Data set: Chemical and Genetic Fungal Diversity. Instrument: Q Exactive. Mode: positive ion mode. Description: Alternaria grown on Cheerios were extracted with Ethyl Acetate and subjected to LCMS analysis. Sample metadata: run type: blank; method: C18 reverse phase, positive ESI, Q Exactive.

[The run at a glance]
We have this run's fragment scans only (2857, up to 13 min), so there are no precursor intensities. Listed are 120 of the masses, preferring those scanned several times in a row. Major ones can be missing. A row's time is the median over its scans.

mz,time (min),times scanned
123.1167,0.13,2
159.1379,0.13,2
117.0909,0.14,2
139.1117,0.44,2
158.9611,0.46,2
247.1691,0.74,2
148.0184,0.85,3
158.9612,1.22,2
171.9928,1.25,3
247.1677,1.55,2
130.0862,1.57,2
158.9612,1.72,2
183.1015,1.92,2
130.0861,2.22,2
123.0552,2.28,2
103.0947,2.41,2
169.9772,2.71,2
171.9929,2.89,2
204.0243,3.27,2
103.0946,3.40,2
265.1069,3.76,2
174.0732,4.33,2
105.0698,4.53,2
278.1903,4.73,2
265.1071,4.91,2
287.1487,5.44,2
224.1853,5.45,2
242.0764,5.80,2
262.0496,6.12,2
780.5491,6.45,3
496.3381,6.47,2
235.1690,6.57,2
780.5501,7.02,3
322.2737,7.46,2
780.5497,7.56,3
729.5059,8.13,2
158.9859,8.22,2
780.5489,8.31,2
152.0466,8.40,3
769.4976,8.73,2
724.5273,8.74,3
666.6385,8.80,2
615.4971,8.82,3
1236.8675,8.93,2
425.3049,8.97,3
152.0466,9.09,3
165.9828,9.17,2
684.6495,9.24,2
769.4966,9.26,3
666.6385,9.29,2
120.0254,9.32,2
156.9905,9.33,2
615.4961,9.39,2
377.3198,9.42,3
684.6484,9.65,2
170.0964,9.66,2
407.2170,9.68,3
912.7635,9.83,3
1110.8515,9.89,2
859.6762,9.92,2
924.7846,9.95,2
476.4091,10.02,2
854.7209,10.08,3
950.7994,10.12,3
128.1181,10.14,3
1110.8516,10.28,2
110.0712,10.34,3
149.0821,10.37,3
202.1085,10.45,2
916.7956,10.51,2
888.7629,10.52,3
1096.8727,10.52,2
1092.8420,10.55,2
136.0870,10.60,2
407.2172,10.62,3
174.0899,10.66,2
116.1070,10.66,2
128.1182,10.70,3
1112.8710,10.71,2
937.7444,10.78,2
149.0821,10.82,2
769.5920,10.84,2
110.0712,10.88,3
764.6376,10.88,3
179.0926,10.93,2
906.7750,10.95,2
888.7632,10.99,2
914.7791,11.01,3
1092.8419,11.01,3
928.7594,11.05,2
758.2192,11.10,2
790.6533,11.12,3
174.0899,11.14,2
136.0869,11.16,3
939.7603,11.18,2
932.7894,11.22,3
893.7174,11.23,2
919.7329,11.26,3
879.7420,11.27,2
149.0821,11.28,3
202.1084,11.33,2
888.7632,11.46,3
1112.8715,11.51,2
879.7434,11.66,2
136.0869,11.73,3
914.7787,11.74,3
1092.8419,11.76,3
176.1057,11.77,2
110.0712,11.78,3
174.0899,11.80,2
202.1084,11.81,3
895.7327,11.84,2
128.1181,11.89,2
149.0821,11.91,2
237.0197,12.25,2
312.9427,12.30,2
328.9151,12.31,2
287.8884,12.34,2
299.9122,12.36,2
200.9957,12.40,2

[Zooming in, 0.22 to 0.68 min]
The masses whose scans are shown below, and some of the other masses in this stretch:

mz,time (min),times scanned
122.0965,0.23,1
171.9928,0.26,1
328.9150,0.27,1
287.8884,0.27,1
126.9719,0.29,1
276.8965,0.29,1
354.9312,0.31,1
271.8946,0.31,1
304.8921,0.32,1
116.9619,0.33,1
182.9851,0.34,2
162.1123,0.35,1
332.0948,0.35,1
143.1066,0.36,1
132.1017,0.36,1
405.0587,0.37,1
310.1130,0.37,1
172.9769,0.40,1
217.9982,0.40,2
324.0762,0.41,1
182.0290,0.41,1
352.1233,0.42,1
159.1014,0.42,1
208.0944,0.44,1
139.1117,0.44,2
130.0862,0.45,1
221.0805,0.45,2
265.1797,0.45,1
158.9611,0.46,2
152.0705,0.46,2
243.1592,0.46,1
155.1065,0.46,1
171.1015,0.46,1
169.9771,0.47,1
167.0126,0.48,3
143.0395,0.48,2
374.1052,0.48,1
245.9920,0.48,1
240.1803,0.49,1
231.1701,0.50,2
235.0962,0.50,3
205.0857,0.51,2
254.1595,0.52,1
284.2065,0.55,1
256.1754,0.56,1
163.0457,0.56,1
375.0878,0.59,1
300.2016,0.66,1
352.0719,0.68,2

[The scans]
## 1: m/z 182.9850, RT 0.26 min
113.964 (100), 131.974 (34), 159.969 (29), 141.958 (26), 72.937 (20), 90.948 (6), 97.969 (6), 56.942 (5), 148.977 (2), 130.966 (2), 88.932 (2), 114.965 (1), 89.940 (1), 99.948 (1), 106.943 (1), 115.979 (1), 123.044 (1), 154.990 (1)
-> Reads as inorganic or metal-containing ion. Confidence 0.80.

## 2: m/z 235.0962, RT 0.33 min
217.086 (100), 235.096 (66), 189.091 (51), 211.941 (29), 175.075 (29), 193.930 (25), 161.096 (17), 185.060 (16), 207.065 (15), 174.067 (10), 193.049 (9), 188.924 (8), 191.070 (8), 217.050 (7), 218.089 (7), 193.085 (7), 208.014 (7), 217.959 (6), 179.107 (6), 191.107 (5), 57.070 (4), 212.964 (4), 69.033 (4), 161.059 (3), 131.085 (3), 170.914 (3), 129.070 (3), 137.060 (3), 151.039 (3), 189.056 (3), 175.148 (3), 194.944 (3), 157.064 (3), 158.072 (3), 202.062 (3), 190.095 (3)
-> C13H15O4+; most likely C13H14O4 as [M+H]+. No structure assigned. Confidence 0.84.
Annotated peaks: 57.070 = C4H9+ | 161.096 = C11H13O+ | 175.075 = C11H11O2+ | 179.107 = C11H15O2+ | 185.060 = C12H9O2+ | 189.091 = C12H13O2+ | 191.070 = C11H11O3+ | 191.107 = C12H15O2+ | 193.049 = C10H9O4+ | 193.085 = C11H13O3+ | 207.065 = C11H11O4+ | 217.086 = C13H13O3+ | 235.096 = precursor

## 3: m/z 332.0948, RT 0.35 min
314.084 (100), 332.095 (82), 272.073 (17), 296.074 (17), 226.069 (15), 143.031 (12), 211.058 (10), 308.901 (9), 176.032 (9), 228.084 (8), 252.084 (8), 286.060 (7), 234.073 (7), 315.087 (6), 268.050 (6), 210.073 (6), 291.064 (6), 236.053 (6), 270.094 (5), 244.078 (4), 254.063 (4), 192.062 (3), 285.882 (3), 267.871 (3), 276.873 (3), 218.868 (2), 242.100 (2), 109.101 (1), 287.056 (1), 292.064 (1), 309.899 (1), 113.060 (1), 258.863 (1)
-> [M+Na]+, C11H19NO9, O=C(O)C1(O)CC(O)C(NC(C)=O)C(C(O)C(O)CO)O1, N-acetylneuraminate [level 2]. (Organooxygen compounds).
Annotated peaks: 143.031 = C4H8NaO4+ | 192.062 = C8H11NNaO3+ | 210.073 = C8H13NNaO4+ | 211.058 = C8H12NaO5+ | 226.069 = C8H13NNaO5+ | 228.084 = C8H15NNaO5+ | 242.100 = C9H17NNaO5+ | 244.078 = C8H15NNaO6+ | 252.084 = C10H15NNaO5+ | 254.063 = C9H13NNaO6+ | 270.094 = C10H17NNaO6+ | 272.073 = C9H15NNaO7+ | 314.084 = C11H17NNaO8+ | 332.095 = precursor

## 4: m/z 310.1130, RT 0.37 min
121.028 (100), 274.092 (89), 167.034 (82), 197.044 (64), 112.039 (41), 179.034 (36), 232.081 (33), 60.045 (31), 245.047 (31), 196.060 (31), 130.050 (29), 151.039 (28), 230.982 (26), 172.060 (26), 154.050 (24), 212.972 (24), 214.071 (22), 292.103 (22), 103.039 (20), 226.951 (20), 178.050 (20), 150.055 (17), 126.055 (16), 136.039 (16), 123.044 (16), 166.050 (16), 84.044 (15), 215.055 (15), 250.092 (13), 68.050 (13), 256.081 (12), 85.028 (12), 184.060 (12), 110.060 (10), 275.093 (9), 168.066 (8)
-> Comes out with scan 3, and together they fit one molecule, C11H19NO9, as [M+Na]+ there and [M+H]+ here. [M+H]+ of N-acetylneuraminate (C11H19NO9); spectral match. CC(=O)NC1C(O)CC(O)(C(=O)O)OC1C(O)C(O)CO The isomer Aceneuramic acid (CC(=O)NC(C(O)CC(=O)C(=O)O)C(O)C(O)C(O)CO) fits about as well. Class: Organic oxygen compounds > Organooxygen compounds.
Annotated peaks: 60.045 = C2H6NO+ | 68.050 = C4H6N+ | 84.044 = C4H6NO+ | 85.028 = C4H5O2+ | 103.039 = C4H7O3+ | 110.060 = C6H8NO+ | 112.039 = C5H6NO2+ | 121.028 = C7H5O2+ | 123.044 = C7H7O2+ | 126.055 = C6H8NO2+ | 130.050 = C5H8NO3+ | 136.039 = C7H6NO2+ | 150.055 = C8H8NO2+ | 151.039 = C8H7O3+ | 154.050 = C7H8NO3+ | 166.050 = C8H8NO3+ | 167.034 = C8H7O4+ | 168.066 = C8H10NO3+ | 172.060 = C7H10NO4+ | 178.050 = C9H8NO3+ | 179.034 = C9H7O4+ | 184.060 = C8H10NO4+ | 196.060 = C9H10NO4+ | 197.044 = C9H9O5+ | 214.071 = C9H12NO5+ | 215.055 = C9H11O6+ | 232.081 = C9H14NO6+ | 250.092 = C9H16NO7+ | 256.081 = C11H14NO6+ | 274.092 = C11H16NO7+ | 292.103 = C11H18NO8+

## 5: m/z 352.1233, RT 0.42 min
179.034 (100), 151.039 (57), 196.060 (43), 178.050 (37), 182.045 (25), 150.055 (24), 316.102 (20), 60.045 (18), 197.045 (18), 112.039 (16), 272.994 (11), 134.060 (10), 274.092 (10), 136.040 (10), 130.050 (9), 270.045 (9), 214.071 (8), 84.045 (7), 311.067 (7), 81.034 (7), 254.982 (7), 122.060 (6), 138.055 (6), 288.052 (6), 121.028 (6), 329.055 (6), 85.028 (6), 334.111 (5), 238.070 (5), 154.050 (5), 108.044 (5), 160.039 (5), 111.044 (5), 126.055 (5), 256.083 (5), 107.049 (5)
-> [M+H]+ of C13H21NO10; a weak lead is N-Acetyl-9-O-acetylneuraminic acid, CC(=O)NC1C(O)CC(O)(C(=O)O)OC1C(O)C(O)COC(C)=O or something close to it. Confidence 0.51.
Annotated peaks: 60.045 = C2H6NO+ | 81.034 = C5H5O+ | 84.045 = C4H6NO+ | 85.028 = C4H5O2+ | 107.049 = C7H7O+ | 108.044 = C6H6NO+ | 111.044 = C6H7O2+ | 112.039 = C5H6NO2+ | 121.028 = C7H5O2+ | 122.060 = C7H8NO+ | 126.055 = C6H8NO2+ | 130.050 = C5H8NO3+ | 134.060 = C8H8NO+ | 136.040 = C7H6NO2+ | 138.055 = C7H8NO2+ | 150.055 = C8H8NO2+ | 151.039 = C8H7O3+ | 154.050 = C7H8NO3+ | 160.039 = C9H6NO2+ | 178.050 = C9H8NO3+ | 179.034 = C9H7O4+ | 182.045 = C8H8NO4+ | 214.071 = C9H12NO5+ | 270.045 = C7H12NO10+ | 274.092 = C11H16NO7+ | 316.102 = C13H18NO8+
Candidates for C13H21NO10 [M+H]+, with the chance of each: N-Acetyl-9-O-acetylneuraminic acid, CC(=O)NC1C(O)CC(O)(C(=O)O)OC1C(O)C(O)COC(C)=O: 38% | 7-O-Acetyl-N-acetylneuraminic acid, CC(=O)NC1C(O)CC(O)(C(=O)O)OC1C(OC(C)=O)C(O)CO: 7% | CC(=O)OCC(O)C(O)C1OC(O)(C(=O)O)CC(O)(C(C)=O)C1N: 4% | CC(=O)NC1C(OC(C)=O)CC(O)(C(=O)O)OC1C(O)C(O)CO: 4% | not listed: 47%

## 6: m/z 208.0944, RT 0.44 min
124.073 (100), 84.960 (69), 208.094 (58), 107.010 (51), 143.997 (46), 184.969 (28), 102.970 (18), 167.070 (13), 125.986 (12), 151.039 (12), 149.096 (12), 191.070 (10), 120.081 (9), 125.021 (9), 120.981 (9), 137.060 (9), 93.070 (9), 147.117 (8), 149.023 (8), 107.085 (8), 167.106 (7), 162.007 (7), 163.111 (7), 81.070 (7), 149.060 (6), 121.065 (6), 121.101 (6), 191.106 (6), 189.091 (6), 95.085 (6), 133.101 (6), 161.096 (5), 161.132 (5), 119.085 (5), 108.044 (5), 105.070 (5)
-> Ion formula C9H15NNaO3+; adduct and structure open. This ion alone may not settle the call.

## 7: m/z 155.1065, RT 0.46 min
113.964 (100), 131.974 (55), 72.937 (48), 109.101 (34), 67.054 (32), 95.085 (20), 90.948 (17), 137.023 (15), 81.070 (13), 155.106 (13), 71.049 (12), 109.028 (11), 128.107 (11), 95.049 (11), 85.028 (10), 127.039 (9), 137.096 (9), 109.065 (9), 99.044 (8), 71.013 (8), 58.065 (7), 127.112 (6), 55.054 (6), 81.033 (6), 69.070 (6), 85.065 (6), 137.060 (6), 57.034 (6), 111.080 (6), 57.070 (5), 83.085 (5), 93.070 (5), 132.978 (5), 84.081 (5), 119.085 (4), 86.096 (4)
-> C9H15O2+; most likely C9H14O2 as [M+H]+. No structure assigned. Much of the strong signal is not assigned to this ion.

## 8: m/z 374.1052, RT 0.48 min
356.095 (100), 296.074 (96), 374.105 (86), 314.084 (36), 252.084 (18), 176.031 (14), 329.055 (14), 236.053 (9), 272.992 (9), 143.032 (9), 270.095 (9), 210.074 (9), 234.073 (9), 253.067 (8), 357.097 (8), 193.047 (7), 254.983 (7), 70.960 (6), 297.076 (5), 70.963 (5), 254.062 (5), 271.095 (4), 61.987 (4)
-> Elutes with scan 5, and the two masses fit one molecule, C13H21NO10, as [M+H]+ there and [M+Na]+ here. The ion is then C13H21NNaO10+.
Annotated peaks: 143.032 = C4H8NaO4+ | 176.031 = C7H7NNaO3+ | 210.074 = C8H13NNaO4+ | 234.073 = C10H13NNaO4+ | 236.053 = C9H11NNaO5+ | 252.084 = C10H15NNaO5+ | 253.067 = C10H14NaO6+ | 270.095 = C10H17NNaO6+ | 296.074 = C11H15NNaO7+ | 314.084 = C11H17NNaO8+ | 356.095 = C13H19NNaO9+ | 374.105 = precursor

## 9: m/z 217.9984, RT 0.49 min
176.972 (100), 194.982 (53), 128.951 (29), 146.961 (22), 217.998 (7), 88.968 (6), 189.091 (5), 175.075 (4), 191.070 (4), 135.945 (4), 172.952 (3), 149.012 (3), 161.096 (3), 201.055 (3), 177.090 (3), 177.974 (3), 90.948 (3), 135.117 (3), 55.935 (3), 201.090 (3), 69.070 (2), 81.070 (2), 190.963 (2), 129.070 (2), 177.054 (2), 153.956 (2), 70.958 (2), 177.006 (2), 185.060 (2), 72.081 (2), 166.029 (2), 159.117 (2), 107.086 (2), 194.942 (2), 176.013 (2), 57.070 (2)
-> Reads as inorganic or metal-containing ion. Confidence 0.80.

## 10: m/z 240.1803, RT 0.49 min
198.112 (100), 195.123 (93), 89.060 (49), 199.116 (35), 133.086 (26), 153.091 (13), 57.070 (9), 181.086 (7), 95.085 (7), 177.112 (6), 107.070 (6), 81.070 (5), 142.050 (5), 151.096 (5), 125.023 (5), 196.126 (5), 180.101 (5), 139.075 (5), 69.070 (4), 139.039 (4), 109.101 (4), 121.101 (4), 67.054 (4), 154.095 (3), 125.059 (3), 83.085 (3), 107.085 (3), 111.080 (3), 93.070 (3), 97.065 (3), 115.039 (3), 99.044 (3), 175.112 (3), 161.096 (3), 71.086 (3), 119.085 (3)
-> C10H26NO5+; most likely C10H22O5 as [M+NH4]+. No structure assigned. Much of the strong signal is not assigned to this ion.

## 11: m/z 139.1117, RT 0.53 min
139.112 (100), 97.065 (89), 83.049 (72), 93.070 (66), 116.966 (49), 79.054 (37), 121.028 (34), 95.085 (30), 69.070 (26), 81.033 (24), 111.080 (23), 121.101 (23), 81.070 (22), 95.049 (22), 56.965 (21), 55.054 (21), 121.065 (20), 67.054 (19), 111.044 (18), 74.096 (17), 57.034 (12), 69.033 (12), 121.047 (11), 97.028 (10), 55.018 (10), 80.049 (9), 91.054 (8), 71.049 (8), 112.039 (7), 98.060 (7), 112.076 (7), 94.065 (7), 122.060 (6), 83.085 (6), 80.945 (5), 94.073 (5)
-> Ion formula C9H15O+; adduct and structure open. Confidence 1.00.
Annotated peaks: 55.018 = C3H3O+ | 55.054 = C4H7+ | 57.034 = C3H5O+ | 67.054 = C5H7+ | 69.033 = C4H5O+ | 69.070 = C5H9+ | 71.049 = C4H7O+ | 79.054 = C6H7+ | 81.033 = C5H5O+ | 81.070 = C6H9+ | 83.049 = C5H7O+ | 83.085 = C6H11+ | 91.054 = C7H7+ | 93.070 = C7H9+ | 95.049 = C6H7O+ | 95.085 = C7H11+ | 97.065 = C6H9O+ | 111.080 = C7H11O+ | 121.101 = C9H13+ | 139.112 = precursor

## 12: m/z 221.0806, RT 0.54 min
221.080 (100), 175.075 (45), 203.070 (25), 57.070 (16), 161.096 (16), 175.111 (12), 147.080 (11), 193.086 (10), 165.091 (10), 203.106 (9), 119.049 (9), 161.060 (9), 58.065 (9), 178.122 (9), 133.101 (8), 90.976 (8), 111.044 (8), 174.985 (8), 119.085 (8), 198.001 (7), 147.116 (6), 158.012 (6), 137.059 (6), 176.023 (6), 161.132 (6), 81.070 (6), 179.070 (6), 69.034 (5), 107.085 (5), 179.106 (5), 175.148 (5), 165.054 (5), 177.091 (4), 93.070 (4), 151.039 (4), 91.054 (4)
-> Ion formula C12H13O4+; adduct and structure open. Confidence 0.99.
Annotated peaks: 57.070 = C4H9+ | 69.034 = C4H5O+ | 81.070 = C6H9+ | 91.054 = C7H7+ | 93.070 = C7H9+ | 107.085 = C8H11+ | 111.044 = C6H7O2+ | 119.049 = C8H7O+ | 119.085 = C9H11+ | 133.101 = C10H13+ | 137.059 = C8H9O2+ | 147.080 = C10H11O+ | 151.039 = C8H7O3+ | 161.060 = C10H9O2+ | 165.054 = C9H9O3+ | 165.091 = C10H13O2+ | 175.075 = C11H11O2+ | 177.091 = C11H13O2+ | 179.070 = C10H11O3+ | 193.086 = C11H13O3+ | 203.070 = C12H11O3+ | 221.080 = precursor

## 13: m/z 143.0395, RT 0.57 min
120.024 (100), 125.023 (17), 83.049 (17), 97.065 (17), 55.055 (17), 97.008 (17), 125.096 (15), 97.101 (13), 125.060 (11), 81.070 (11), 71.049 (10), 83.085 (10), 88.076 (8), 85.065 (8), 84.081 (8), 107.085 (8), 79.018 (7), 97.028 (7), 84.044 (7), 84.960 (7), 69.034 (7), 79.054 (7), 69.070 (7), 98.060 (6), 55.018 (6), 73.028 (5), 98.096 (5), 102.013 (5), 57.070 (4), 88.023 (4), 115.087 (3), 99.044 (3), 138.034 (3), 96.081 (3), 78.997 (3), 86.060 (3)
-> Fragments with one fitting formula: 98.060 C5H8NO+, 97.065 C6H9O+, 84.044 C4H6NO+, 83.049 C5H7O+, 81.070 C6H9+, 79.054 C6H7+, 71.049 C4H7O+, 69.070 C5H9+, 69.034 C4H5O+. No formula scored well. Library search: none.

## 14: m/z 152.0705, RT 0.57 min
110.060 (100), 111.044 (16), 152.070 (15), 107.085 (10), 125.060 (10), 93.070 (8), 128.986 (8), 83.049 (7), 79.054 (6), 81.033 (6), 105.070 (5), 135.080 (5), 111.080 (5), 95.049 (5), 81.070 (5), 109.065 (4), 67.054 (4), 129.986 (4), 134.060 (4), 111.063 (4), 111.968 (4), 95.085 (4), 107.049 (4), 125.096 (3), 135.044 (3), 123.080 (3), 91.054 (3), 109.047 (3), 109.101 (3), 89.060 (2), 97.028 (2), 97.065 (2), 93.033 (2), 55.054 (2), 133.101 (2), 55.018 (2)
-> Ion formula C8H10NO2+; adduct and structure open. Confidence 1.00.
Annotated peaks: 67.054 = C5H7+ | 79.054 = C6H7+ | 81.033 = C5H5O+ | 81.070 = C6H9+ | 83.049 = C5H7O+ | 93.070 = C7H9+ | 95.049 = C6H7O+ | 109.065 = C7H9O+ | 110.060 = C6H8NO+ | 111.044 = C6H7O2+ | 125.060 = C7H9O2+ | 134.060 = C8H8NO+ | 152.070 = precursor

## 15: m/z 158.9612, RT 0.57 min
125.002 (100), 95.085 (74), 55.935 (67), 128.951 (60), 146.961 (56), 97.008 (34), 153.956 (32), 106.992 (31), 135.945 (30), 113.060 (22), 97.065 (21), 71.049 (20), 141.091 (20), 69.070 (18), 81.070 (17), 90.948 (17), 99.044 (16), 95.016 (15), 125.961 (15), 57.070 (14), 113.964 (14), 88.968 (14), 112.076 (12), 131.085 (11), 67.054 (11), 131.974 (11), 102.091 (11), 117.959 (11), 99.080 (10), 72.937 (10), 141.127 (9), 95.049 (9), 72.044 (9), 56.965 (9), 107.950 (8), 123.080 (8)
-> Likely iron adduct ion: FeC3H5NO3+. Confidence 0.97.

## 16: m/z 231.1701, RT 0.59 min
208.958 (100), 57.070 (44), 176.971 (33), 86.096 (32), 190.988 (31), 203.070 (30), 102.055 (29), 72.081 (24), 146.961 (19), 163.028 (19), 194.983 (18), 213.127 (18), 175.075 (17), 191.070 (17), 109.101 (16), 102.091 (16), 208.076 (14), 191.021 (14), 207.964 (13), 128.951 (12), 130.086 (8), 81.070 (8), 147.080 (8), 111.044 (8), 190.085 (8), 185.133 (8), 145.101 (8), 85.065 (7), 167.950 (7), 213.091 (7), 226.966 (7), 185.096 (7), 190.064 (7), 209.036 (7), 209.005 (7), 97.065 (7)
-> Ion formula C11H23N2O3+; adduct and structure open. This scan alone may not settle the call.

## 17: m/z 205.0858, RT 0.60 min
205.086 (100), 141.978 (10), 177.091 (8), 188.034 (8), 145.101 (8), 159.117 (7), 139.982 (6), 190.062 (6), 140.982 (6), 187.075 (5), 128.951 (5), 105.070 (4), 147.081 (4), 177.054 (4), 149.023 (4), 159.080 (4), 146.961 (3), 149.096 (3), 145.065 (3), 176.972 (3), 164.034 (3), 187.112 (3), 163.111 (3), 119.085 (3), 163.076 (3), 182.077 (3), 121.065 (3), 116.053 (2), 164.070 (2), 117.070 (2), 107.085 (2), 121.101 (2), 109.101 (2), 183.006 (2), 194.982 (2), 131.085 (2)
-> Ion formula C12H13O3+; adduct and structure open. This ion alone may not settle the call.

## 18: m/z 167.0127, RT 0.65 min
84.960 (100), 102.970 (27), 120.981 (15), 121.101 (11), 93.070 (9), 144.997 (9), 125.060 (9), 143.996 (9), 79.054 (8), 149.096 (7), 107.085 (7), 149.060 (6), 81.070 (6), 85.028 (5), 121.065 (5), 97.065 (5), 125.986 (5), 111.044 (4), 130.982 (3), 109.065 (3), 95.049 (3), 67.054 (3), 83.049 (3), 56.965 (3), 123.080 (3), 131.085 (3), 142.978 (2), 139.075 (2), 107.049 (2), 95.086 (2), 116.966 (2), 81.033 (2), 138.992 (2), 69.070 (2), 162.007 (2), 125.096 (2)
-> Likely calcium adduct ion: CaC5H7N2O2+. This scan alone may not settle the call. Confidence 0.87.

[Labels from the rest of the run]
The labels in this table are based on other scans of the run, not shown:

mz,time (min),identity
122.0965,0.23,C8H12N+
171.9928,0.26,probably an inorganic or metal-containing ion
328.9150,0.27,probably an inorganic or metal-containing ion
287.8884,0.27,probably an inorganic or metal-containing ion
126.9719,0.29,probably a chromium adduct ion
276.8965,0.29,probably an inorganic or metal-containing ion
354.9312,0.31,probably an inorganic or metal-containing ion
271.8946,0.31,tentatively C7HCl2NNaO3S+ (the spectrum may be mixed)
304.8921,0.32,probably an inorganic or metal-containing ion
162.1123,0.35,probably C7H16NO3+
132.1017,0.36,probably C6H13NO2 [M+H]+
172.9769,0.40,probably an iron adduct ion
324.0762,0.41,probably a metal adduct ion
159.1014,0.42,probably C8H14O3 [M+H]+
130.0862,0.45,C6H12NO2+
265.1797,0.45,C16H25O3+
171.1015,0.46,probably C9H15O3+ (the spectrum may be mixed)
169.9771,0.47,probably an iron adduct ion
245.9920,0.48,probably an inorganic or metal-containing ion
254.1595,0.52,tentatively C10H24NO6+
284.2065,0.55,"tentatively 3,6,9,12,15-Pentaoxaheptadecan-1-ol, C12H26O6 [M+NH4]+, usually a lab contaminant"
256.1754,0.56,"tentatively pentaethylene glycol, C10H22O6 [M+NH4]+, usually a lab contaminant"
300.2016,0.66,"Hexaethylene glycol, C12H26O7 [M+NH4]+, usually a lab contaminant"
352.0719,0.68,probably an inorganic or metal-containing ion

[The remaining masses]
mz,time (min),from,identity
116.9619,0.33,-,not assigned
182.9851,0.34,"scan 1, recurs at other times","probably an inorganic or metal-containing ion (perhaps background, or a peak's tail)"
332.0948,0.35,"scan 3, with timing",probably [M+Na]+ of the molecule that gives 310.1130 (putatively N-acetylneuraminate or an isomer)
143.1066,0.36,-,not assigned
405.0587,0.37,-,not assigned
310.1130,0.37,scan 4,"putatively N-acetylneuraminate or an isomer, C11H19NO9 [M+H]+"
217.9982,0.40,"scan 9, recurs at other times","probably an inorganic or metal-containing ion (perhaps background, or a peak's tail)"
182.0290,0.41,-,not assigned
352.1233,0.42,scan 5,"tentatively N-Acetyl-9-O-acetylneuraminic acid or an isomer, C13H21NO10 [M+H]+"
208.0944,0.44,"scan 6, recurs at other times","probably C9H15NNaO3+ (perhaps background, or a peak's tail)"
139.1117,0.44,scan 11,C9H15O+
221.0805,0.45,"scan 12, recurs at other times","C12H13O4+ (perhaps background, or a peak's tail)"
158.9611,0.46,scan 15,probably an iron adduct ion
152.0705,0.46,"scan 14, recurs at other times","C8H10NO2+ (perhaps background, or a peak's tail)"
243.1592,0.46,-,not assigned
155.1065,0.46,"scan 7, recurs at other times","probably C9H14O2 [M+H]+ (the spectrum may be mixed) (perhaps background, or a peak's tail)"
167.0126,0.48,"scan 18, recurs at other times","probably a calcium adduct ion (perhaps background, or a peak's tail)"
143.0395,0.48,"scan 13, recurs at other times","not assigned (perhaps background, or a peak's tail)"
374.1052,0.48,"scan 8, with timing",probably [M+Na]+ of the molecule that gives 352.1233 (tentatively N-Acetyl-9-O-acetylneuraminic acid or an isomer)
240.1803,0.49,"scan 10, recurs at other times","probably C10H22O5 [M+NH4]+ (the spectrum may be mixed) (perhaps background, or a peak's tail)"
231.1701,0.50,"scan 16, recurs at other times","probably C11H23N2O3+ (perhaps background, or a peak's tail)"
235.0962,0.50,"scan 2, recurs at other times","probably C13H14O4 [M+H]+ (perhaps background, or a peak's tail)"
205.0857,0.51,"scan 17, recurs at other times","probably C12H13O3+ (perhaps background, or a peak's tail)"
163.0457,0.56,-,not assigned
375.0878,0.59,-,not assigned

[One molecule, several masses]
- At 0.37 min, 2 masses probably come from one molecule, putatively N-acetylneuraminate or an isomer (C11H19NO9): 310.1130 [M+H]+ and 332.0948 [M+Na]+.
- At 0.42 min, 2 masses probably come from one molecule, tentatively N-Acetyl-9-O-acetylneuraminic acid or an isomer (C13H21NO10): 352.1233 [M+H]+ and 374.1052 [M+Na]+.